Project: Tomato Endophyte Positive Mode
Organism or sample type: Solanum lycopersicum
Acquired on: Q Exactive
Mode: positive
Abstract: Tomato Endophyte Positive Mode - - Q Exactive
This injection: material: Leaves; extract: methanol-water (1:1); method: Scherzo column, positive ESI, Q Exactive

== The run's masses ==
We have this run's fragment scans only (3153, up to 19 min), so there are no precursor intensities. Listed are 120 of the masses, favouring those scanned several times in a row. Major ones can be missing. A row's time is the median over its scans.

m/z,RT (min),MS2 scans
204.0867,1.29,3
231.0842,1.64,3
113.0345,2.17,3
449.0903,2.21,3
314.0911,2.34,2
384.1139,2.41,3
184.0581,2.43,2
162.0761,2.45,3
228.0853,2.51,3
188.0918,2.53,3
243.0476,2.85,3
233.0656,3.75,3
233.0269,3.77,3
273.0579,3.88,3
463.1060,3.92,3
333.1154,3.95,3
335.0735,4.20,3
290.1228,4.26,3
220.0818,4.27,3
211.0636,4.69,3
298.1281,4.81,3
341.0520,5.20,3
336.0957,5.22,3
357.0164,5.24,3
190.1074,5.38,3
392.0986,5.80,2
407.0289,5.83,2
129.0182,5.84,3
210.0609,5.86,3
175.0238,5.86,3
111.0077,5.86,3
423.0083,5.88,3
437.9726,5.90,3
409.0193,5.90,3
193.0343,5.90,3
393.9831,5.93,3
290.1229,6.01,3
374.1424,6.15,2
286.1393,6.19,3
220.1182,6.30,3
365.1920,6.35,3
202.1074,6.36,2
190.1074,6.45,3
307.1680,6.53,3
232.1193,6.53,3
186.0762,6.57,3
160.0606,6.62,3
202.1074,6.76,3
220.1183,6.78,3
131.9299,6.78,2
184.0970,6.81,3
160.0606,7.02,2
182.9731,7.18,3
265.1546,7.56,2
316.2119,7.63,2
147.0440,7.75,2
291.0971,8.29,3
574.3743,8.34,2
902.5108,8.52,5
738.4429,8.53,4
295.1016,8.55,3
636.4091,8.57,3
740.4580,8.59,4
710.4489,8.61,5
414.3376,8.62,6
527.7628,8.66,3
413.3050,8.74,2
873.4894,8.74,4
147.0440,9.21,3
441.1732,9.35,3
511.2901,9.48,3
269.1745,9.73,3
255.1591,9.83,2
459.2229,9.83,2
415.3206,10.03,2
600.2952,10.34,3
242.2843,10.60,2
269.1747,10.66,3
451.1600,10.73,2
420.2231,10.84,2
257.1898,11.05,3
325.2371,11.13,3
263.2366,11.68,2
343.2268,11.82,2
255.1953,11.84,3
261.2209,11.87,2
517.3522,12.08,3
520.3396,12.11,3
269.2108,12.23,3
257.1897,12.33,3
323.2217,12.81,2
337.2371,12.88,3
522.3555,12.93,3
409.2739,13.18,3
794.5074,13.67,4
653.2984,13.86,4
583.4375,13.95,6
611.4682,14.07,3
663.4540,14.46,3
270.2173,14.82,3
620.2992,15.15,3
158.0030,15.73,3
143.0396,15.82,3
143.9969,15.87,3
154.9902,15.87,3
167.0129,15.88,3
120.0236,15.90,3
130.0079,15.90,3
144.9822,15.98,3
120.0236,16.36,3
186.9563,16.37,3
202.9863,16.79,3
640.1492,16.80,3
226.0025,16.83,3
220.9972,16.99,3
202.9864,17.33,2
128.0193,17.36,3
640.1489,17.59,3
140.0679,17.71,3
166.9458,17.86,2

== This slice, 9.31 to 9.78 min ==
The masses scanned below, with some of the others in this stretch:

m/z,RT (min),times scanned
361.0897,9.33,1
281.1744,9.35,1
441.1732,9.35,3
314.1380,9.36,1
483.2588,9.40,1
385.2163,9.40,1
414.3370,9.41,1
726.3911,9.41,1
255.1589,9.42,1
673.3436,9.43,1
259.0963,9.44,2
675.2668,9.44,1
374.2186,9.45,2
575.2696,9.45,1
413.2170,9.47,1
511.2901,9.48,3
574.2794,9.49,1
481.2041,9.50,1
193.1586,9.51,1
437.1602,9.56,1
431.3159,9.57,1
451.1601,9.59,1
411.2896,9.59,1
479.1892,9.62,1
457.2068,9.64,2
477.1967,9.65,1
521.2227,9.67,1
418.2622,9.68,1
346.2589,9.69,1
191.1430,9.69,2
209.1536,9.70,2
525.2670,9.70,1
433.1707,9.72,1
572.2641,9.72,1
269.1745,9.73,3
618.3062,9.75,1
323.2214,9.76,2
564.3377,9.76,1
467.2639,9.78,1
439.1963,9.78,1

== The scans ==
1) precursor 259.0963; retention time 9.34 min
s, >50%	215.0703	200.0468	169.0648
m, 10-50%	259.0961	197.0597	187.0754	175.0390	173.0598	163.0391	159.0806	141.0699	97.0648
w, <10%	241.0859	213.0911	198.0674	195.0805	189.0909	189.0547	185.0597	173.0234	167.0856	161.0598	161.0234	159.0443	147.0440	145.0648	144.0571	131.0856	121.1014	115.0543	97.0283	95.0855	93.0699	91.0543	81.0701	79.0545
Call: Composition C15H15O4+; not identified further.
Peaks:
  79.0545: C6H7+
  91.0543: C7H7+
  95.0855: C7H11+
  97.0283: C5H5O2+
  97.0648: C6H9O+
  115.0543: C9H7+
  131.0856: C10H11+
  141.0699: C11H9+
  145.0648: C10H9O+
  147.0440: C9H7O2+
  159.0806: C11H11O+
  161.0234: C9H5O3+ loss of C6H10O
  161.0598: C10H9O2+ loss of C5H6O2
  163.0391: C9H7O3+ loss of C6H8O
  167.0856: C13H11+ loss of C2H4O4
  169.0648: C12H9O+ loss of C3H6O3
  173.0598: C11H9O2+ loss of C4H6O2
  175.0390: C10H7O3+ loss of C5H8O
  187.0754: C12H11O2+ loss of C3H4O2
  189.0547: C11H9O3+ loss of C4H6O
  195.0805: C14H11O+ loss of CH2O2 + H2O
  197.0597: C13H9O2+ loss of C2H6O2
  200.0468: C12H8O3+•
  213.0911: C14H13O2+ loss of CH2O2
  215.0703: C13H11O3+ loss of C2H4O
  241.0859: C15H13O3+ loss of H2O
  259.0961: precursor

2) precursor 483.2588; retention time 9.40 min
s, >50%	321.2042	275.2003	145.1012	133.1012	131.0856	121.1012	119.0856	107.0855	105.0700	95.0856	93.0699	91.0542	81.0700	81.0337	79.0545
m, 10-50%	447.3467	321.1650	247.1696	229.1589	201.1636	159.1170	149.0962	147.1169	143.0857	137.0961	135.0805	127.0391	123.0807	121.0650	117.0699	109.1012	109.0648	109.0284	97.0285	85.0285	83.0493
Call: Composition C25H39O9+; not identified further.
Peaks:
  79.0545: C6H7+
  81.0337: C5H5O+
  81.0700: C6H9+
  83.0493: C5H7O+
  85.0285: C4H5O2+
  91.0542: C7H7+
  93.0699: C7H9+
  95.0856: C7H11+
  97.0285: C5H5O2+
  105.0700: C8H9+
  107.0855: C8H11+
  109.0284: C6H5O2+
  109.0648: C7H9O+
  109.1012: C8H13+
  117.0699: C9H9+
  119.0856: C9H11+
  121.0650: C8H9O+
  121.1012: C9H13+
  123.0807: C8H11O+
  127.0391: C6H7O3+
  131.0856: C10H11+
  133.1012: C10H13+
  135.0805: C9H11O+
  137.0961: C9H13O+
  143.0857: C11H11+
  145.1012: C11H13+
  147.1169: C11H15+
  149.0962: C10H13O+
  159.1170: C12H15+
  201.1636: C15H21+
  229.1589: C16H21O+
  247.1696: C16H23O2+
  275.2003: C18H27O2+

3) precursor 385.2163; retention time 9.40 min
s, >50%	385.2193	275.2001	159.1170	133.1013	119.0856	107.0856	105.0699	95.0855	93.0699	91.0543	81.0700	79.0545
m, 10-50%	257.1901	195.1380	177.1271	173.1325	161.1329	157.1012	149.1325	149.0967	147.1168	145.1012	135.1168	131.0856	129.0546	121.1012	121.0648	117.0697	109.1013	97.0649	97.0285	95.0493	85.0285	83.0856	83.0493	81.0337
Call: Ranked ion formulas (unconfirmed): C27H29O2+ 0.79. Assuming C27H29O2+: peaks explained: 195.1380 C12H19O2+, 177.1271 C12H17O+, 173.1325 C13H17+, 161.1329 C12H17+, 159.1170 C12H15+, 157.1012 C12H13+, 149.1325 C11H17+, 149.0967 C10H13O+, 147.1168 C11H15+, 145.1012 C11H13+, 135.1168 C10H15+, 133.1013 C10H13+, 131.0856 C10H11+, 121.1012 C9H13+, 121.0648 C8H9O+, 119.0856 C9H11+, 117.0697 C9H9+, 109.1013 C8H13+, 107.0856 C8H11+, 105.0699 C8H9+, 97.0649 C6H9O+, 97.0285 C5H5O2+, 95.0855 C7H11+, 95.0493 C6H7O+, 93.0699 C7H9+, 91.0543 C7H7+, 85.0285 C4H5O2+, 83.0856 C6H11+, 83.0493 C5H7O+, 81.0700 C6H9+, 81.0337 C5H5O+, 79.0545 C6H7+.

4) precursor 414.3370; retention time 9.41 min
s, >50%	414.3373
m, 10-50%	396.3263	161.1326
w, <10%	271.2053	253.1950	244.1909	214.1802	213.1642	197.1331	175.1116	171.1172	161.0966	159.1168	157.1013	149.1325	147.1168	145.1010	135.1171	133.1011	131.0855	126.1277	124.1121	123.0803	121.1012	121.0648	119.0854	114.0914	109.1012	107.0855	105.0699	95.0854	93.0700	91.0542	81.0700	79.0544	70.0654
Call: [M+H]+ of C27H43NO2; best candidate, uncertain: Solasodine, CC1CCC2(NC1)OC1CC3C4CC=C5CC(O)CCC5(C)C4CCC3(C)C1C2C. Class: Steroids and steroid derivatives.
Ranked candidates for C27H43NO2 [M+H]+:
  58% Solasodine, CC1CCC2(NC1)OC1CC3C4CC=C5CC(O)CCC5(C)C4CCC3(C)C1C2C
  5% CC1=C(CCC(C)CN)OC2CC3C4CC=C5CC(O)CCC5(C)C4CCC3(C)C12
  4% CC1CCC2(NC1)OC1CC3C4CCC5CCC=C(O)C5(C)C4CCC3(C)C1C2C
  33% not listed
Peaks:
  70.0654: C4H8N+
  79.0544: C6H7+
  81.0700: C6H9+
  91.0542: C7H7+
  93.0700: C7H9+
  95.0854: C7H11+
  105.0699: C8H9+
  107.0855: C8H11+
  109.1012: C8H13+
  114.0914: C6H12NO+
  119.0854: C9H11+
  121.0648: C8H9O+
  121.1012: C9H13+
  123.0803: C8H11O+
  124.1121: C8H14N+
  126.1277: C8H16N+
  131.0855: C10H11+
  133.1011: C10H13+
  135.1171: C10H15+
  145.1010: C11H13+
  147.1168: C11H15+
  149.1325: C11H17+
  157.1013: C12H13+
  159.1168: C12H15+
  161.0966: C11H13O+
  161.1326: C12H17+
  171.1172: C13H15+
  175.1116: C12H15O+
  197.1331: C15H17+
  213.1642: C16H21+
  214.1802: C12H24NO2+
  253.1950: C19H25+
  271.2053: C19H27O+
  396.3263: C27H42NO+ loss of H2O
  414.3373: precursor

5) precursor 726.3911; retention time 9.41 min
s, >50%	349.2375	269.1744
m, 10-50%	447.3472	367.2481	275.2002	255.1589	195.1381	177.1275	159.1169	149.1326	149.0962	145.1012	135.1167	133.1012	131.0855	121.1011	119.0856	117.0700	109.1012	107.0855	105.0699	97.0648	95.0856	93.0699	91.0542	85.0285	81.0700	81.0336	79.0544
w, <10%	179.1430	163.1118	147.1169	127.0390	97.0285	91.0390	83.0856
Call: Ion formula probably C33H60NO16+.
Peaks:
  79.0544: C6H7+
  81.0336: C5H5O+
  81.0700: C6H9+
  83.0856: C6H11+
  85.0285: C4H5O2+
  91.0390: C3H7O3+
  91.0542: C7H7+
  93.0699: C7H9+
  95.0856: C7H11+
  97.0285: C5H5O2+
  97.0648: C6H9O+
  105.0699: C8H9+
  107.0855: C8H11+
  109.1012: C8H13+
  117.0700: C9H9+
  119.0856: C9H11+
  121.1011: C9H13+
  127.0390: C6H7O3+
  131.0855: C10H11+
  133.1012: C10H13+
  135.1167: C10H15+
  145.1012: C11H13+
  147.1169: C11H15+
  149.0962: C10H13O+
  149.1326: C11H17+
  159.1169: C12H15+
  163.1118: C11H15O+
  177.1275: C12H17O+
  179.1430: C12H19O+
  195.1381: C12H19O2+
  255.1589: C14H23O4+
  269.1744: C15H25O4+
  275.2002: C18H27O2+
  349.2375: C21H33O4+
  367.2481: C21H35O5+
  447.3472: C28H47O4+

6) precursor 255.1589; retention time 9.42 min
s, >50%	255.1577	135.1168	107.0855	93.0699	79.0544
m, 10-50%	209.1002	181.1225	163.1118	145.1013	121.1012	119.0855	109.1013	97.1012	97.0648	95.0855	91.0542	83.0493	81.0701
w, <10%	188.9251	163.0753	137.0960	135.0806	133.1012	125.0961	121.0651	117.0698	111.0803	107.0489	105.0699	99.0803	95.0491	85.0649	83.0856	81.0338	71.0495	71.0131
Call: Losses from the precursor: C6H10O4 to 109.1013. Ranked ion formulas (unconfirmed): C14H23O4+ 0.82. Assuming C14H23O4+: assigned ions: 181.1225 C11H17O2+, 163.1118 C11H15O+, 145.1013 C11H13+, 137.0960 C9H13O+, 135.1168 C10H15+, 135.0806 C9H11O+, 133.1012 C10H13+, 125.0961 C8H13O+, 121.1012 C9H13+, 121.0651 C8H9O+, 119.0855 C9H11+, 117.0698 C9H9+, 111.0803 C7H11O+, 109.1013 C8H13+, 107.0855 C8H11+, 107.0489 C7H7O+, 105.0699 C8H9+, 99.0803 C6H11O+, 97.1012 C7H13+, 97.0648 C6H9O+, 95.0855 C7H11+, 95.0491 C6H7O+, 93.0699 C7H9+, 91.0542 C7H7+, 85.0649 C5H9O+, 83.0856 C6H11+, 83.0493 C5H7O+, 81.0701 C6H9+, 81.0338 C5H5O+, 79.0544 C6H7+, 71.0495 C4H7O+, 71.0131 C3H3O2+. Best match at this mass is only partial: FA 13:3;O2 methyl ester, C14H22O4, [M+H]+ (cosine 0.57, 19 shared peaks).

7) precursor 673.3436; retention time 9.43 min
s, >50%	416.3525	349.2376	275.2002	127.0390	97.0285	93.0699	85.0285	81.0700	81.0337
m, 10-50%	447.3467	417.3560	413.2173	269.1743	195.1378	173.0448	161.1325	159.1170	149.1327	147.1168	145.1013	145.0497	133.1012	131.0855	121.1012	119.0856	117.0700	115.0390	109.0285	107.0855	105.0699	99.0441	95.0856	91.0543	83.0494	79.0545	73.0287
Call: Ion formula probably C33H53O14+.
Peaks:
  73.0287: C3H5O2+
  79.0545: C6H7+
  81.0337: C5H5O+
  81.0700: C6H9+
  83.0494: C5H7O+
  85.0285: C4H5O2+
  91.0543: C7H7+
  93.0699: C7H9+
  95.0856: C7H11+
  97.0285: C5H5O2+
  99.0441: C5H7O2+
  105.0699: C8H9+
  107.0855: C8H11+
  109.0285: C6H5O2+
  115.0390: C5H7O3+
  117.0700: C9H9+
  119.0856: C9H11+
  121.1012: C9H13+
  127.0390: C6H7O3+
  131.0855: C10H11+
  133.1012: C10H13+
  145.0497: C6H9O4+
  145.1013: C11H13+
  147.1168: C11H15+
  149.1327: C11H17+
  159.1170: C12H15+
  161.1325: C12H17+
  173.0448: C7H9O5+
  195.1378: C12H19O2+
  269.1743: C15H25O4+
  275.2002: C18H27O2+
  349.2376: C21H33O4+
  413.2173: C21H33O8+
  447.3467: C28H47O4+

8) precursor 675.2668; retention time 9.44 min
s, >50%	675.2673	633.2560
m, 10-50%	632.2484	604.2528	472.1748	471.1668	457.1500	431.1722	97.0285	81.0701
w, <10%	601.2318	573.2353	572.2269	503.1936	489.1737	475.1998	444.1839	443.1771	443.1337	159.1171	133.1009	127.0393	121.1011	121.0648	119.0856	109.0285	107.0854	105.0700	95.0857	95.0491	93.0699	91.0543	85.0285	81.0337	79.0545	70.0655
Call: C35H39N4O10+; most likely C35H38N4O10 as [M+H]+. No structure assigned. Class: Tetrapyrroles and derivatives. A better scan would help confirm this.
Peaks:
  70.0655: C4H8N+
  79.0545: C6H7+
  81.0337: C5H5O+
  81.0701: C6H9+
  85.0285: C4H5O2+
  91.0543: C7H7+
  93.0699: C7H9+
  95.0491: C6H7O+
  95.0857: C7H11+
  97.0285: C5H5O2+
  105.0700: C8H9+
  107.0854: C8H11+
  109.0285: C6H5O2+
  119.0856: C9H11+
  121.0648: C8H9O+
  121.1011: C9H13+
  127.0393: C6H7O3+
  133.1009: C10H13+
  159.1171: C12H15+
  443.1771: C18H27N4O9+
  472.1748: C28H26NO6+
  573.2353: C31H33N4O7+
  601.2318: C32H33N4O8+ loss of C3H6O2
  604.2528: C34H38NO9+ loss of CHN3O
  633.2560: C33H37N4O9+ loss of C2H2O
  675.2673: precursor

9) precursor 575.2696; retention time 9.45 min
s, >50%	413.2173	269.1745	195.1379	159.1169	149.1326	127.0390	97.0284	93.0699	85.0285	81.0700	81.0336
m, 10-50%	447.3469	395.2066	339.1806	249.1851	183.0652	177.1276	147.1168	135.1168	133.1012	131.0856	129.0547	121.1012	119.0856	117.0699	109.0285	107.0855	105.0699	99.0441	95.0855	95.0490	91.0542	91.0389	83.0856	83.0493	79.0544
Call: Composition C27H43O13+; not identified further.
Peaks:
  79.0544: C6H7+
  81.0336: C5H5O+
  81.0700: C6H9+
  83.0493: C5H7O+
  83.0856: C6H11+
  85.0285: C4H5O2+
  91.0389: C3H7O3+
  91.0542: C7H7+
  93.0699: C7H9+
  95.0490: C6H7O+
  95.0855: C7H11+
  97.0284: C5H5O2+
  99.0441: C5H7O2+
  105.0699: C8H9+
  107.0855: C8H11+
  109.0285: C6H5O2+
  117.0699: C9H9+
  119.0856: C9H11+
  121.1012: C9H13+
  127.0390: C6H7O3+
  129.0547: C6H9O3+
  131.0856: C10H11+
  133.1012: C10H13+
  135.1168: C10H15+
  147.1168: C11H15+
  149.1326: C11H17+
  159.1169: C12H15+
  177.1276: C12H17O+
  183.0652: C9H11O4+
  195.1379: C12H19O2+
  249.1851: C16H25O2+
  269.1745: C15H25O4+
  339.1806: C18H27O6+
  395.2066: C21H31O7+
  413.2173: C21H33O8+

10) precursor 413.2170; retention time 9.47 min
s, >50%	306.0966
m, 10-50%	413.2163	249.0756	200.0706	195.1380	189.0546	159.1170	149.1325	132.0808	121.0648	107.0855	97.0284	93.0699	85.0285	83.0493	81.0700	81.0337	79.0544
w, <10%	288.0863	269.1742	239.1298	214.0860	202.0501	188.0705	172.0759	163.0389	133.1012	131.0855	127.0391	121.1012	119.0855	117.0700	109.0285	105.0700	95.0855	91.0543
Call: By mass alone: 159.1170 C12H15+, 149.1325 C11H17+, 133.1012 C10H13+, 132.0808 C9H10N+, 131.0855 C10H11+, 127.0391 C6H7O3+, 121.1012 C9H13+, 121.0648 C8H9O+, 119.0855 C9H11+, 117.0700 C9H9+, 109.0285 C6H5O2+, 107.0855 C8H11+, 105.0700 C8H9+, 97.0284 C5H5O2+, 95.0855 C7H11+, 93.0699 C7H9+, 91.0543 C7H7+, 85.0285 C4H5O2+, 83.0493 C5H7O+, 81.0700 C6H9+, 81.0337 C5H5O+, 79.0544 C6H7+.

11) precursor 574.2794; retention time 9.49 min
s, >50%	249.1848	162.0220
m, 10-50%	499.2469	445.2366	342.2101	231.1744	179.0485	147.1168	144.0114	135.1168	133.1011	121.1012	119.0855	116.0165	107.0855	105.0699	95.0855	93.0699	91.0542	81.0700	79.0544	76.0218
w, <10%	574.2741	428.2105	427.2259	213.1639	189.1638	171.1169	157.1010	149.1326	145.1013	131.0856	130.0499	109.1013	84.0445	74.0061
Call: Losses from the precursor: C2H5NO2 to 499.2469, C5H7NO3 to 445.2366. By mass alone: 171.1169 C13H15+, 157.1010 C12H13+, 147.1168 C11H15+, 145.1013 C11H13+, 135.1168 C10H15+, 133.1011 C10H13+, 131.0856 C10H11+, 130.0499 C5H8NO3+, 121.1012 C9H13+, 119.0855 C9H11+, 109.1013 C8H13+, 107.0855 C8H11+, 105.0699 C8H9+, 95.0855 C7H11+, 93.0699 C7H9+, 91.0542 C7H7+, 84.0445 C4H6NO+, 81.0700 C6H9+, 79.0544 C6H7+.

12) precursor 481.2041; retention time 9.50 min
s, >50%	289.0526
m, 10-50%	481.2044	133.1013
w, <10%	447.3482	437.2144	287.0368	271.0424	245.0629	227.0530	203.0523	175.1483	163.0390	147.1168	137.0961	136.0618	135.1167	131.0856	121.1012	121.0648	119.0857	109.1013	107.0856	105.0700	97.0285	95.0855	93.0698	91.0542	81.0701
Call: C22H34NaO10+; most likely C22H34O10 as [M+Na]+. No structure assigned.
Peaks:
  119.0857: C9H11+
  133.1013: C10H13+
  175.1483: C13H19+
  245.0629: C8H14NaO7+
  287.0368: C9H12NaO9+
  289.0526: C9H14NaO9+
  481.2044: precursor

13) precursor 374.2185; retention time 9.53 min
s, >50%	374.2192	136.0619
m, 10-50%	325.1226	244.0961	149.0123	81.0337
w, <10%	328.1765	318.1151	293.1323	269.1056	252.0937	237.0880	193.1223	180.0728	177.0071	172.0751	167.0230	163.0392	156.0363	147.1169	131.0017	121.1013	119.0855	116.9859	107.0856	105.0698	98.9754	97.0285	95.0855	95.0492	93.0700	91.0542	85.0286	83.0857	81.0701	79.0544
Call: By mass alone: 136.0619 C5H6N5+, 97.0285 C5H5O2+, 95.0492 C6H7O+, 93.0700 C7H9+, 91.0542 C7H7+, 83.0857 C6H11+, 81.0701 C6H9+, 81.0337 C5H5O+, 79.0544 C6H7+. Often a marker: 136.0619 (protonated adenine); isomers are possible. Ranked ion formulas (unconfirmed): C19H28N5O3+ 0.08.

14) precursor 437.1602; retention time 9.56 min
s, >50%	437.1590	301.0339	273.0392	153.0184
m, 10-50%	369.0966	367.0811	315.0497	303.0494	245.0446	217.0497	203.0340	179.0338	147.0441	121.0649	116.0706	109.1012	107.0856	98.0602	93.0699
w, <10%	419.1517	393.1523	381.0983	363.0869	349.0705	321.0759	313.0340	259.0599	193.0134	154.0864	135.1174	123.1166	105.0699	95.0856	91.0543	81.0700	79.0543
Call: Ion formula probably C25H25O7+.
Ranked candidates for C25H24O7 [M+H]+:
  8% CC(C)=CCCC1(C)C=Cc2c(-c3oc4cc(O)cc(O)c4c(=O)c3O)ccc(O)c2O1
  7% CC(C)=CCCC1(C)C=Cc2c(cc(O)c3c(=O)c(O)c(-c4ccc(O)c(O)c4)oc23)O1
  4% CC1(C)C2CC=C(Cc3cc(-c4oc5c(O)c(O)cc(O)c5c(=O)c4O)ccc3O)C1C2 (in silico)
  81% not listed
Peaks:
  79.0543: C6H7+
  81.0700: C6H9+
  91.0543: C7H7+
  93.0699: C7H9+
  95.0856: C7H11+
  105.0699: C8H9+
  107.0856: C8H11+
  109.1012: C8H13+
  121.0649: C8H9O+
  123.1166: C9H15+
  135.1174: C10H15+
  147.0441: C9H7O2+
  153.0184: C7H5O4+
  179.0338: C9H7O4+
  193.0134: C9H5O5+
  203.0340: C11H7O4+
  217.0497: C12H9O4+
  245.0446: C13H9O5+
  259.0599: C14H11O5+
  273.0392: C14H9O6+
  301.0339: C15H9O7+
  303.0494: C15H11O7+
  313.0340: C16H9O7+
  315.0497: C16H11O7+
  321.0759: C19H13O5+
  349.0705: C20H13O6+ loss of C5H12O
  363.0869: C21H15O6+ loss of C4H10O
  367.0811: C20H15O7+ loss of C5H10
  369.0966: C20H17O7+ loss of C5H8
  381.0983: C21H17O7+ loss of C4H8
  437.1590: precursor

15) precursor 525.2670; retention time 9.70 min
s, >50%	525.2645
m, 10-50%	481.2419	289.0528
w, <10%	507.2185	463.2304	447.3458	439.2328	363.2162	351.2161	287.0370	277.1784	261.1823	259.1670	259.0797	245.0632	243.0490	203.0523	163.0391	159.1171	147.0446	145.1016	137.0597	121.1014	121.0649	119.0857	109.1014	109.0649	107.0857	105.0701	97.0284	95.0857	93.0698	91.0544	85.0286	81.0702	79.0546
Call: Ion formula probably C25H42NaO10+.
Peaks:
  79.0546: C6H7+
  81.0702: C6H9+
  85.0286: C4H5O2+
  91.0544: C7H7+
  93.0698: C7H9+
  95.0857: C7H11+
  105.0701: C8H9+
  107.0857: C8H11+
  121.0649: C8H9O+
  121.1014: C9H13+
  137.0597: C8H9O2+
  145.1016: C11H13+
  163.0391: C9H7O3+
  203.0523: C6H12NaO6+
  245.0632: C8H14NaO7+
  259.1670: C15H24NaO2+
  261.1823: C15H26NaO2+
  277.1784: C15H26NaO3+
  287.0370: C9H12NaO9+
  289.0528: C9H14NaO9+
  363.2162: C21H31O5+
  525.2645: precursor

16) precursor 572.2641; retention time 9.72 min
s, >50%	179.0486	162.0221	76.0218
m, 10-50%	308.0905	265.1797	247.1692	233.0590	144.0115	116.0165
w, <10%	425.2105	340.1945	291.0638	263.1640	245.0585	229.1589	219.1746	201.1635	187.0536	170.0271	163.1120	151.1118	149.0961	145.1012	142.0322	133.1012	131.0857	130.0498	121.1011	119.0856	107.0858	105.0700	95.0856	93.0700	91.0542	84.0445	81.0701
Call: C26H42N3O9S+; most likely C26H41N3O9S as [M+H]+. No structure assigned. Class: Carboxylic acids and derivatives.
Peaks:
  76.0218: C2H6NS+
  81.0701: C6H9+
  84.0445: C4H6NO+
  93.0700: C7H9+
  105.0700: C8H9+
  116.0165: C4H6NOS+
  119.0856: C9H11+
  130.0498: C5H8NO3+
  131.0857: C10H11+
  133.1012: C10H13+
  142.0322: C6H8NOS+
  144.0115: C5H6NO2S+
  145.1012: C11H13+
  149.0961: C10H13O+
  151.1118: C10H15O+
  162.0221: C5H8NO3S+
  163.1120: C11H15O+
  219.1746: C15H23O+
  229.1589: C16H21O+
  247.1692: C16H23O2+
  263.1640: C16H23O3+
  265.1797: C16H25O3+
  308.0905: C10H18N3O6S+
  340.1945: C18H30NO3S+
  425.2105: C21H33N2O5S+

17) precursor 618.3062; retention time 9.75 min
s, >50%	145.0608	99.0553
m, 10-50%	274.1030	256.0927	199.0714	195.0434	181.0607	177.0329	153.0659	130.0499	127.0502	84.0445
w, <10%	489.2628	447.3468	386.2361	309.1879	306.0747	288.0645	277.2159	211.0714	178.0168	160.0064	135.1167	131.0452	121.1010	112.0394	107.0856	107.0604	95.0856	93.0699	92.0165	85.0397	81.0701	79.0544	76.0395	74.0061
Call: By mass alone: 153.0659 C7H9N2O2+, 145.0608 C5H9N2O3+, 130.0499 C5H8NO3+, 127.0502 C5H7N2O2+, 99.0553 C4H7N2O+, 84.0445 C4H6NO+, 76.0395 C2H6NO2+. Ranked ion formulas (unconfirmed): C28H48N3O10S+ 0.08.

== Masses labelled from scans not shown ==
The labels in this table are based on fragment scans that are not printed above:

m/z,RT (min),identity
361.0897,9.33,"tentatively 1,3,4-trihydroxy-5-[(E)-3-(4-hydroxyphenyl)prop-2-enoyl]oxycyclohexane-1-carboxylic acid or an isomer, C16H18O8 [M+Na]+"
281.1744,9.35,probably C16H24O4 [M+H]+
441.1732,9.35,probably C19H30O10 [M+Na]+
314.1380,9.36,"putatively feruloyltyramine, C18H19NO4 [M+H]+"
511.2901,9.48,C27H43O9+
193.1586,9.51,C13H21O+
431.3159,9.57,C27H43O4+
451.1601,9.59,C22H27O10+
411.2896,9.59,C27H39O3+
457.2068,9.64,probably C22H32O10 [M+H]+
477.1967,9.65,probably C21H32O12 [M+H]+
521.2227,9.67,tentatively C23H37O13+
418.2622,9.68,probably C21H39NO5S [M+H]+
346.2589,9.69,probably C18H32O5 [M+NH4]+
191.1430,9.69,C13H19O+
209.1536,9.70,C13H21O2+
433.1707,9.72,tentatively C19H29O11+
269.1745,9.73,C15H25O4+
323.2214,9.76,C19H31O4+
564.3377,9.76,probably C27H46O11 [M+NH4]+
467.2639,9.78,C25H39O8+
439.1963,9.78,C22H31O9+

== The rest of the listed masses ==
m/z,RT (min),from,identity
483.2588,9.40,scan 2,C25H39O9+
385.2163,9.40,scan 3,no label
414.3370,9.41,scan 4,"tentatively Solasodine, C27H43NO2 [M+H]+"
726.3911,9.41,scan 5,tentatively C33H60NO16+
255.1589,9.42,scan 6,no label
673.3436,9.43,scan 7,tentatively C33H53O14+
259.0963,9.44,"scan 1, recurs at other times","C15H15O4+ (perhaps background, or a peak's tail)"
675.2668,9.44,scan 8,probably C35H38N4O10 [M+H]+
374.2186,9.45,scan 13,no label
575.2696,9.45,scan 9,C27H43O13+
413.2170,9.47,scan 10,no label
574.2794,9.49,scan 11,no label
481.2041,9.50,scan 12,probably C22H34O10 [M+Na]+
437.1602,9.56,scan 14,tentatively C25H25O7+
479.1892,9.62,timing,probably [M+Na]+ of the molecule that gives 457.2068 (C22H32O10)
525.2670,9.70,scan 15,tentatively C25H42NaO10+
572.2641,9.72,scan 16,probably C26H41N3O9S [M+H]+
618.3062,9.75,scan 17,no label

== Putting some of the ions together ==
- At 9.64 min, 2 masses probably come from one molecule, C22H32O10: 457.2068 [M+H]+ and 479.1892 [M+Na]+.